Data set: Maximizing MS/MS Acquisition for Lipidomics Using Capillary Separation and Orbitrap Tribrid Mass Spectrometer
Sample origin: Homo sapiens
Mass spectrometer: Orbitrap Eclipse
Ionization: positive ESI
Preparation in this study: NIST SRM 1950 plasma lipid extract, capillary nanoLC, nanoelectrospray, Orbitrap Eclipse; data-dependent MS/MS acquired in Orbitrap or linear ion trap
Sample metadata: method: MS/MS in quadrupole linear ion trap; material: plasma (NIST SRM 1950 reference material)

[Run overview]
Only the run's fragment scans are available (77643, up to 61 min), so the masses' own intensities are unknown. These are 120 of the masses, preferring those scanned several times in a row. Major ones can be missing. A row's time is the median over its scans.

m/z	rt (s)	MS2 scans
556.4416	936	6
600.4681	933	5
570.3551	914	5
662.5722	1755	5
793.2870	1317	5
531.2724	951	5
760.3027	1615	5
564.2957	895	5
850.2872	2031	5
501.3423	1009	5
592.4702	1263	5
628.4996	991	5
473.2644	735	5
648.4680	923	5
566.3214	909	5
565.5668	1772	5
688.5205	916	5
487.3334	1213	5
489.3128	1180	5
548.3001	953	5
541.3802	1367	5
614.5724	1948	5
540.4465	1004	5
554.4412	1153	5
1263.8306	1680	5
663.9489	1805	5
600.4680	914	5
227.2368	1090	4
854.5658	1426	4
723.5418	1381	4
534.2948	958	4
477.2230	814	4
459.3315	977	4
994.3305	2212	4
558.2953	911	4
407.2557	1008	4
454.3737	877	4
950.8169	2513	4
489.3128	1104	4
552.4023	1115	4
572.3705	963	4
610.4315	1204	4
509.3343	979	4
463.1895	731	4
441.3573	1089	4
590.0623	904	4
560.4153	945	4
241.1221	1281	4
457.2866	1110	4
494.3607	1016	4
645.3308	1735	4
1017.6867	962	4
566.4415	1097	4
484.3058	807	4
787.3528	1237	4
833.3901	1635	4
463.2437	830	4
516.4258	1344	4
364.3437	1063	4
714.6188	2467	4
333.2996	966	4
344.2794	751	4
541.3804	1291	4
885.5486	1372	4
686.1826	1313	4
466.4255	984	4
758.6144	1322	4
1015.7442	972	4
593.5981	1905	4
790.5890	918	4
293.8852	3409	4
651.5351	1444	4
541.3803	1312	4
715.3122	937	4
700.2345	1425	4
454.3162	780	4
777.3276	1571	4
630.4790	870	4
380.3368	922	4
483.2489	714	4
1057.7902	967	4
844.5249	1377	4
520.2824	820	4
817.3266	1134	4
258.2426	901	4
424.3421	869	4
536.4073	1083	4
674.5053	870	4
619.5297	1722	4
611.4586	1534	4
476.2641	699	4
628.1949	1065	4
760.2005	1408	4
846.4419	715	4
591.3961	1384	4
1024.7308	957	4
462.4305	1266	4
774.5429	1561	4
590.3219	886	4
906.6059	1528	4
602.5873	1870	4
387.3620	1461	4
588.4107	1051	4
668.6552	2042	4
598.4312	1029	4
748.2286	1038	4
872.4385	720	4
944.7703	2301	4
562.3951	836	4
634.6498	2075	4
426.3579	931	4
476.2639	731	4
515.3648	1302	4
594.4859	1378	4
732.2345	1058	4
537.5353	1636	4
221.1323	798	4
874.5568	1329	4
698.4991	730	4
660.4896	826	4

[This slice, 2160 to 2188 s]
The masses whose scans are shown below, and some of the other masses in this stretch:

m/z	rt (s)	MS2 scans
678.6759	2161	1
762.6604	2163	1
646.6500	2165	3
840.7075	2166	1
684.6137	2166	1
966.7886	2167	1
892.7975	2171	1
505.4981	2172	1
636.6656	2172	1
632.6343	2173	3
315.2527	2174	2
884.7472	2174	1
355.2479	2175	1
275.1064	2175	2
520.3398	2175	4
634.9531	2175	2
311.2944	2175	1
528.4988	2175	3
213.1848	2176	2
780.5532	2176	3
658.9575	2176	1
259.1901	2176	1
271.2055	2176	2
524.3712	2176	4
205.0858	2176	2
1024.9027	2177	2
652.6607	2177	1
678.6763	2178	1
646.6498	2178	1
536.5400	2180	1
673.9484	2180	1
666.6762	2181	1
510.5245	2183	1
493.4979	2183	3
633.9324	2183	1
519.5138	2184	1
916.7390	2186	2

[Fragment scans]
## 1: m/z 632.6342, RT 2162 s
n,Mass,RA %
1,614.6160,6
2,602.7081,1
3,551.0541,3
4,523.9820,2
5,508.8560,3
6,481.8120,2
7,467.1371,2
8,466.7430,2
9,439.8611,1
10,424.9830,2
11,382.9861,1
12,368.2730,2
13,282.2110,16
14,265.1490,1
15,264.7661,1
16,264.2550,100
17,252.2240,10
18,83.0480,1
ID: Ion formula C42H82NO2+; adduct and structure open. This scan alone may not settle the call. Much of the strong signal is not assigned to this ion.

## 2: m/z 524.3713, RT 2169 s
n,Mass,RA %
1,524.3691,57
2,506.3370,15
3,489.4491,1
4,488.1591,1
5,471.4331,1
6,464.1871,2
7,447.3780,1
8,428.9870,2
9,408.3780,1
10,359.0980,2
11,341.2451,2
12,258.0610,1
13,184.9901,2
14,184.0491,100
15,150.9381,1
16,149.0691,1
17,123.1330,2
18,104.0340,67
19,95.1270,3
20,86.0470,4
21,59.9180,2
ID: Best ion formula, uncertain: C26H55NO7P+. Estimated probability 0.70.
Peak formulas, by exact mass: m/z 104.0340 C3H6NO3+ | m/z 524.3691 C26H55NO7P+ precursor

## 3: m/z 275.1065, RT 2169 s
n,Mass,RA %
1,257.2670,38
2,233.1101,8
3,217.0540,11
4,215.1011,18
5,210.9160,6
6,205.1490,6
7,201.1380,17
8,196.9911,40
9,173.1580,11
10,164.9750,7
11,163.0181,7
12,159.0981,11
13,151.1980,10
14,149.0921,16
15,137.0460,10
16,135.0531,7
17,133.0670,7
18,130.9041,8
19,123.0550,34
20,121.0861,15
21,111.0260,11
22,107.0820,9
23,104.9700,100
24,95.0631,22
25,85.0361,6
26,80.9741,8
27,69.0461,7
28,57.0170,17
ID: No formula scored well. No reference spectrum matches.

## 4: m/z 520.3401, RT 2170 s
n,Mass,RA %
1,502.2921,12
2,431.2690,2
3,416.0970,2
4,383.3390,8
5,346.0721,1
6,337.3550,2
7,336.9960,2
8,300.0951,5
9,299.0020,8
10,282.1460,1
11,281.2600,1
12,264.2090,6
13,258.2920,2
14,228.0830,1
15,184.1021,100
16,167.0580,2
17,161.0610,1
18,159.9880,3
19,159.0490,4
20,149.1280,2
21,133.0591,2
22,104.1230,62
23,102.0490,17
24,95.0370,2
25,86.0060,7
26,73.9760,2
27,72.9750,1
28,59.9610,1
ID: Ion formula C26H51NO7P+; adduct and structure open. This scan alone may not settle the call.

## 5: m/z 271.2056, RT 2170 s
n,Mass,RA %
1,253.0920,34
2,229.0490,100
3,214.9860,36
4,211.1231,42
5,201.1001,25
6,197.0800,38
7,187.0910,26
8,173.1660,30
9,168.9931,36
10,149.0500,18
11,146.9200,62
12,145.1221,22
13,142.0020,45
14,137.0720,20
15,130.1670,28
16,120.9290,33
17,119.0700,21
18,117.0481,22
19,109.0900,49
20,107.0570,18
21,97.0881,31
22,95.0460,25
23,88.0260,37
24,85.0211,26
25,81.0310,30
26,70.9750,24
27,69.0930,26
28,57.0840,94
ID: No formula scored well. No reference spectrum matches.

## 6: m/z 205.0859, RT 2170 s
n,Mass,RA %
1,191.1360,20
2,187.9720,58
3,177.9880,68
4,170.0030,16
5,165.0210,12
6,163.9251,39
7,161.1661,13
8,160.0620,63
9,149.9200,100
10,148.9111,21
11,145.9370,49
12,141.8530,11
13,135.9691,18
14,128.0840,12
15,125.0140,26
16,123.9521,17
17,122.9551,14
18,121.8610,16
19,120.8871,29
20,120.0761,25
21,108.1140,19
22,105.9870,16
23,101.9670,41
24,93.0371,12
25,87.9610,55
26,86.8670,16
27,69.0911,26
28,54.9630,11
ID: Best ion formula, uncertain: C12H13O3+. Much of the strong signal is not assigned to this ion.

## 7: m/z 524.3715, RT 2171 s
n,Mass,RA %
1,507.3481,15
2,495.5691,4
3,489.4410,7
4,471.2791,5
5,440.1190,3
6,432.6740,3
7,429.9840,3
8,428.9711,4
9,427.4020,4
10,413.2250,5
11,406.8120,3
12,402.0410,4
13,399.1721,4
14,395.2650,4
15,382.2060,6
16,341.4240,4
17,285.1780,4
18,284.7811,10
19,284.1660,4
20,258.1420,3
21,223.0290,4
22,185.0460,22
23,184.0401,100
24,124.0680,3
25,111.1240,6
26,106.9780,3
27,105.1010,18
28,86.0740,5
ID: Ion formula C26H55NO7P+; adduct and structure open. This scan alone may not settle the call.

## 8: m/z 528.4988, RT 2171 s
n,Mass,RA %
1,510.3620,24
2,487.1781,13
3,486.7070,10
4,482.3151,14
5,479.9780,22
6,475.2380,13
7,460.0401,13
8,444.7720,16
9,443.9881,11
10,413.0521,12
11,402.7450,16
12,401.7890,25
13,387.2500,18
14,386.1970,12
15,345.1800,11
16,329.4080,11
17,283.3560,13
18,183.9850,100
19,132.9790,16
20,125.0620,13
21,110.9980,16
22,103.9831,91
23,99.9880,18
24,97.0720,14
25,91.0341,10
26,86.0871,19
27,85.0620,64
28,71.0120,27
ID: Best ion formula, uncertain: C32H66NO4+. Much of the strong signal is not assigned to this ion.

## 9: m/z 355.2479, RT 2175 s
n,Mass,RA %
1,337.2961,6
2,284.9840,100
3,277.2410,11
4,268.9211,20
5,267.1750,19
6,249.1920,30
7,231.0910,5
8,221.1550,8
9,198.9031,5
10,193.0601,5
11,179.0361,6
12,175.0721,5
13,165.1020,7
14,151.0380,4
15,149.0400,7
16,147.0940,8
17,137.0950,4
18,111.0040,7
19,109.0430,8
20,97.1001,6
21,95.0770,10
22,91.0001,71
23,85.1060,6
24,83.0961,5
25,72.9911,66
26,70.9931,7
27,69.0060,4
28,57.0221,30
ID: Best ion formula, uncertain: C20H35O5+. Much of the strong signal is not assigned to this ion.

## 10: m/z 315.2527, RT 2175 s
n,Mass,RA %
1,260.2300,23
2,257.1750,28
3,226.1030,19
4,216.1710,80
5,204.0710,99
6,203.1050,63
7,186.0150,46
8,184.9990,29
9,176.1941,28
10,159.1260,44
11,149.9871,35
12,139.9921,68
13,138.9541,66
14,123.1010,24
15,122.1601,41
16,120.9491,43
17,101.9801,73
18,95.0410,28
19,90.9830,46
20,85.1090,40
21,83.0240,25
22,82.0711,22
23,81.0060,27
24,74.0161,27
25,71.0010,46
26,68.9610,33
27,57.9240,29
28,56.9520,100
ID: Best ion formula, uncertain: C18H35O4+. Much of the strong signal is not assigned to this ion.

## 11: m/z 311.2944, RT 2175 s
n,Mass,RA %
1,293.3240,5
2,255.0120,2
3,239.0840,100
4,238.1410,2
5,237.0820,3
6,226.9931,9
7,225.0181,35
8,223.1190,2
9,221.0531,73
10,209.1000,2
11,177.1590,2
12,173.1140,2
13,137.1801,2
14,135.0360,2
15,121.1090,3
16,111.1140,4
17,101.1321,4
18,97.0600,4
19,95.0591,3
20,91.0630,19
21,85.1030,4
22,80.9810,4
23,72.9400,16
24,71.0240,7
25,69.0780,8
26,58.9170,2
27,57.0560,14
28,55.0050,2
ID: Best ion formula, uncertain: C20H39O2+. Much of the strong signal is not assigned to this ion.

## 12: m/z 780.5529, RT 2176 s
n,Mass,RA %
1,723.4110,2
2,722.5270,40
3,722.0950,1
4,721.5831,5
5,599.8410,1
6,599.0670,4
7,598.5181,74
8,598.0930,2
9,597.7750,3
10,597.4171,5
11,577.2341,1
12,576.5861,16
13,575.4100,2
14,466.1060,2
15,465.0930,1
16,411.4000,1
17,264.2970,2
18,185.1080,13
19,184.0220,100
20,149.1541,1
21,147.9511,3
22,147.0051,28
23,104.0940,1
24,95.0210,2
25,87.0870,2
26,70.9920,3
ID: Probably PC 34:2, C42H80NO8P, as [M+Na]+. Another ion of the same compound would help confirm this. Estimated probability 0.82.
Peak formulas, by exact mass: m/z 184.0220 C5H7NNaO5+ | m/z 598.5181 C39H68NO3+

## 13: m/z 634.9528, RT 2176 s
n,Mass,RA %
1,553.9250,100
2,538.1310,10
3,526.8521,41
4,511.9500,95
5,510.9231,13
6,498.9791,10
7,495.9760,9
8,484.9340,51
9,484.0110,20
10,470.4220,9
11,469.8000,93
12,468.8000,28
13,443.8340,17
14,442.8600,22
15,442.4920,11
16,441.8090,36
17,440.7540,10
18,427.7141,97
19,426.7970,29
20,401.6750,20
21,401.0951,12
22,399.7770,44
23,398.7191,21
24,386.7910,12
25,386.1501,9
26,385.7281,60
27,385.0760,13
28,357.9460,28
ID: Reads as inorganic or metal-containing ion. Estimated probability 0.65.

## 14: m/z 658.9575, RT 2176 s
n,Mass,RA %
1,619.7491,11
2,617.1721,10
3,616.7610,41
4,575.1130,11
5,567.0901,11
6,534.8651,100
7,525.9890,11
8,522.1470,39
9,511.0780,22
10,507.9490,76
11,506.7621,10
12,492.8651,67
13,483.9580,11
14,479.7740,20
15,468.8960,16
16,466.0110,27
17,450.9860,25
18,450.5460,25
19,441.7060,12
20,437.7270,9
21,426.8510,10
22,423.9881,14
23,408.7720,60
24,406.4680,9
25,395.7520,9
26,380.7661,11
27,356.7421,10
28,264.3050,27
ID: Reads as inorganic or metal-containing ion. Estimated probability 0.65.

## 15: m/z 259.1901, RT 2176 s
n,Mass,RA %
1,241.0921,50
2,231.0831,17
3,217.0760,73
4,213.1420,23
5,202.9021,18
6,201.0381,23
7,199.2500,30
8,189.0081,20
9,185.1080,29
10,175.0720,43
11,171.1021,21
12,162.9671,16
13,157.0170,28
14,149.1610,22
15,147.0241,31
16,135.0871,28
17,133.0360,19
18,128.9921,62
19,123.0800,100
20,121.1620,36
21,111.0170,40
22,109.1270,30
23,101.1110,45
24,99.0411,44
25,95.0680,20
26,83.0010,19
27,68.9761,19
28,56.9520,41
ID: Best ion formula, uncertain: C14H27O4+. Much of the strong signal is not assigned to this ion.

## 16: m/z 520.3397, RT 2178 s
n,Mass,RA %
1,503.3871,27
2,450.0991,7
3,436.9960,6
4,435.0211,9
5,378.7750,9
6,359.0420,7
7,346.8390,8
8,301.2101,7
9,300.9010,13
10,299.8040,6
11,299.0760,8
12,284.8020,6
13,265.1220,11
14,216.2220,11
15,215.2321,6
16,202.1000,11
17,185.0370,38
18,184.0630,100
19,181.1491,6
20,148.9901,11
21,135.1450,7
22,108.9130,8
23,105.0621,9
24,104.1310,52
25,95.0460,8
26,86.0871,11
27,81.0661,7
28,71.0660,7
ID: Best ion formula, uncertain: C26H51NO7P+. This scan alone may not settle the call.

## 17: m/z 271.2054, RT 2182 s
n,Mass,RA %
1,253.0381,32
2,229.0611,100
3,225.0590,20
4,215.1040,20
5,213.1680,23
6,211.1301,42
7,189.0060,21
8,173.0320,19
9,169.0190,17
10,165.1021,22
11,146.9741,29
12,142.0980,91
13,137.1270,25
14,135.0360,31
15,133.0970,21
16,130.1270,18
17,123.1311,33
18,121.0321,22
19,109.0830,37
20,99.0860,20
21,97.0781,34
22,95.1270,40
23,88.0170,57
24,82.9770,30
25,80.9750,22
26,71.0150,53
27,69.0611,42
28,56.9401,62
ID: No formula scored well. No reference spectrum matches.

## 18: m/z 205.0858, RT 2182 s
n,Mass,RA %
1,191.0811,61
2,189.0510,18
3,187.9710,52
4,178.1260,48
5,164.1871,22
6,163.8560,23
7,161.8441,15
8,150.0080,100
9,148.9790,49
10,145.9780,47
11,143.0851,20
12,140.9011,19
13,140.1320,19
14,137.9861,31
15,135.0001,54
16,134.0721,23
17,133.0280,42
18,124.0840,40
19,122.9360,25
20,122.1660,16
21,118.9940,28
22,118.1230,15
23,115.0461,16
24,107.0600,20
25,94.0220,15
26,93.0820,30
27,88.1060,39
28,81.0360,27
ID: Best ion formula, uncertain: C12H13O3+. Much of the strong signal is not assigned to this ion.

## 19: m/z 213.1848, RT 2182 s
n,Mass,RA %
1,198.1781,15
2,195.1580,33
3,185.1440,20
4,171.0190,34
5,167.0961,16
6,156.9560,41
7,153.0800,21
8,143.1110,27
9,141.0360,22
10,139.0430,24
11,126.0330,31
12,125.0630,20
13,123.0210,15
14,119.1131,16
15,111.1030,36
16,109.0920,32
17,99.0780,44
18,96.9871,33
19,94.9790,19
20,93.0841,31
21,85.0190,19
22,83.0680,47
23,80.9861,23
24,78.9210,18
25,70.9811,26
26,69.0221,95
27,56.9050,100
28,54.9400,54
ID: Best ion formula, uncertain: C13H25O2+. Much of the strong signal is not assigned to this ion.

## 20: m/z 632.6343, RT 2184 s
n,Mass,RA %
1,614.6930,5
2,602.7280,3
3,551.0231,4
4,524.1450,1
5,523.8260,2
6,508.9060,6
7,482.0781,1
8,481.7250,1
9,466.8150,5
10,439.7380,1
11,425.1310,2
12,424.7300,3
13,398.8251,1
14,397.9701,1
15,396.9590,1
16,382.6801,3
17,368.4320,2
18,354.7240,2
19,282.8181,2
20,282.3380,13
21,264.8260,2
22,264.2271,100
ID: Ion formula C42H82NO2+; adduct and structure open. This scan alone may not settle the call. Much of the strong signal is not assigned to this ion.

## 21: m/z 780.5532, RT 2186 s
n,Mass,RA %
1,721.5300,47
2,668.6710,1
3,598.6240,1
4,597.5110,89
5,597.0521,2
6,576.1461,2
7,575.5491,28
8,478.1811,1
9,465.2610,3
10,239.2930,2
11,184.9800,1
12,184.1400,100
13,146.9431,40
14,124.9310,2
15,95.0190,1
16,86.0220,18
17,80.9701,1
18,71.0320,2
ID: Ion formula C44H79NO8P+; adduct and structure open. This scan alone may not settle the call. Much of the strong signal is not assigned to this ion.

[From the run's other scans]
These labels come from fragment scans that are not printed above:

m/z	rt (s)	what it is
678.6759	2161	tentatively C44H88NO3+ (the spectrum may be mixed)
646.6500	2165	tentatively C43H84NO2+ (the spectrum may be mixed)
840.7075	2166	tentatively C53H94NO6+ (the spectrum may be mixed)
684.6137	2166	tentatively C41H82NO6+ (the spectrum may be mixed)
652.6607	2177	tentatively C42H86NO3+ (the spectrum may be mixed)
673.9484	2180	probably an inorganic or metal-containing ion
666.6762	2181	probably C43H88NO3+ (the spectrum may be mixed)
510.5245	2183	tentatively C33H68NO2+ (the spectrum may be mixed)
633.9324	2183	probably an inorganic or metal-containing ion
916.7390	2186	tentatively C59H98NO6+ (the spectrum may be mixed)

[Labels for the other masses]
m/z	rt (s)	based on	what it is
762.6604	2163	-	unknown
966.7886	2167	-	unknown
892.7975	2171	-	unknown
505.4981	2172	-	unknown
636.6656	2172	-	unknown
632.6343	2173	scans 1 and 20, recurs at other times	probably C42H82NO2+ (the spectrum may be mixed) (perhaps background, or a peak's tail)
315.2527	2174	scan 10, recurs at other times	tentatively C18H35O4+ (the spectrum may be mixed) (perhaps background, or a peak's tail)
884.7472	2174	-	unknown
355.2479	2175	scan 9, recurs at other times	tentatively C20H35O5+ (the spectrum may be mixed) (perhaps background, or a peak's tail)
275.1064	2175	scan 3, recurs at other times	unknown (perhaps background, or a peak's tail)
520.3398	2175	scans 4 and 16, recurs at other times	probably C26H51NO7P+ (perhaps background, or a peak's tail)
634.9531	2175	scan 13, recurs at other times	probably an inorganic or metal-containing ion (perhaps background, or a peak's tail)
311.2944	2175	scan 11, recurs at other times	tentatively C20H39O2+ (the spectrum may be mixed) (perhaps background, or a peak's tail)
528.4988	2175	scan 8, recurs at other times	tentatively C32H66NO4+ (the spectrum may be mixed) (perhaps background, or a peak's tail)
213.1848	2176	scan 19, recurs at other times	tentatively C13H25O2+ (the spectrum may be mixed) (perhaps background, or a peak's tail)
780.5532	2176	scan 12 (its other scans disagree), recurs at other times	likely PC 34:2, C42H80NO8P [M+Na]+ (perhaps background, or a peak's tail)
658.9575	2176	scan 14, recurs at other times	probably an inorganic or metal-containing ion (perhaps background, or a peak's tail)
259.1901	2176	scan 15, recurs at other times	tentatively C14H27O4+ (the spectrum may be mixed) (perhaps background, or a peak's tail)
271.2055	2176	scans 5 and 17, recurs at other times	unknown (perhaps background, or a peak's tail)
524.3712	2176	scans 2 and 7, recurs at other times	tentatively C26H55NO7P+ (perhaps background, or a peak's tail)
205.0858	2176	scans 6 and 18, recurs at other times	tentatively C12H13O3+ (the spectrum may be mixed) (perhaps background, or a peak's tail)
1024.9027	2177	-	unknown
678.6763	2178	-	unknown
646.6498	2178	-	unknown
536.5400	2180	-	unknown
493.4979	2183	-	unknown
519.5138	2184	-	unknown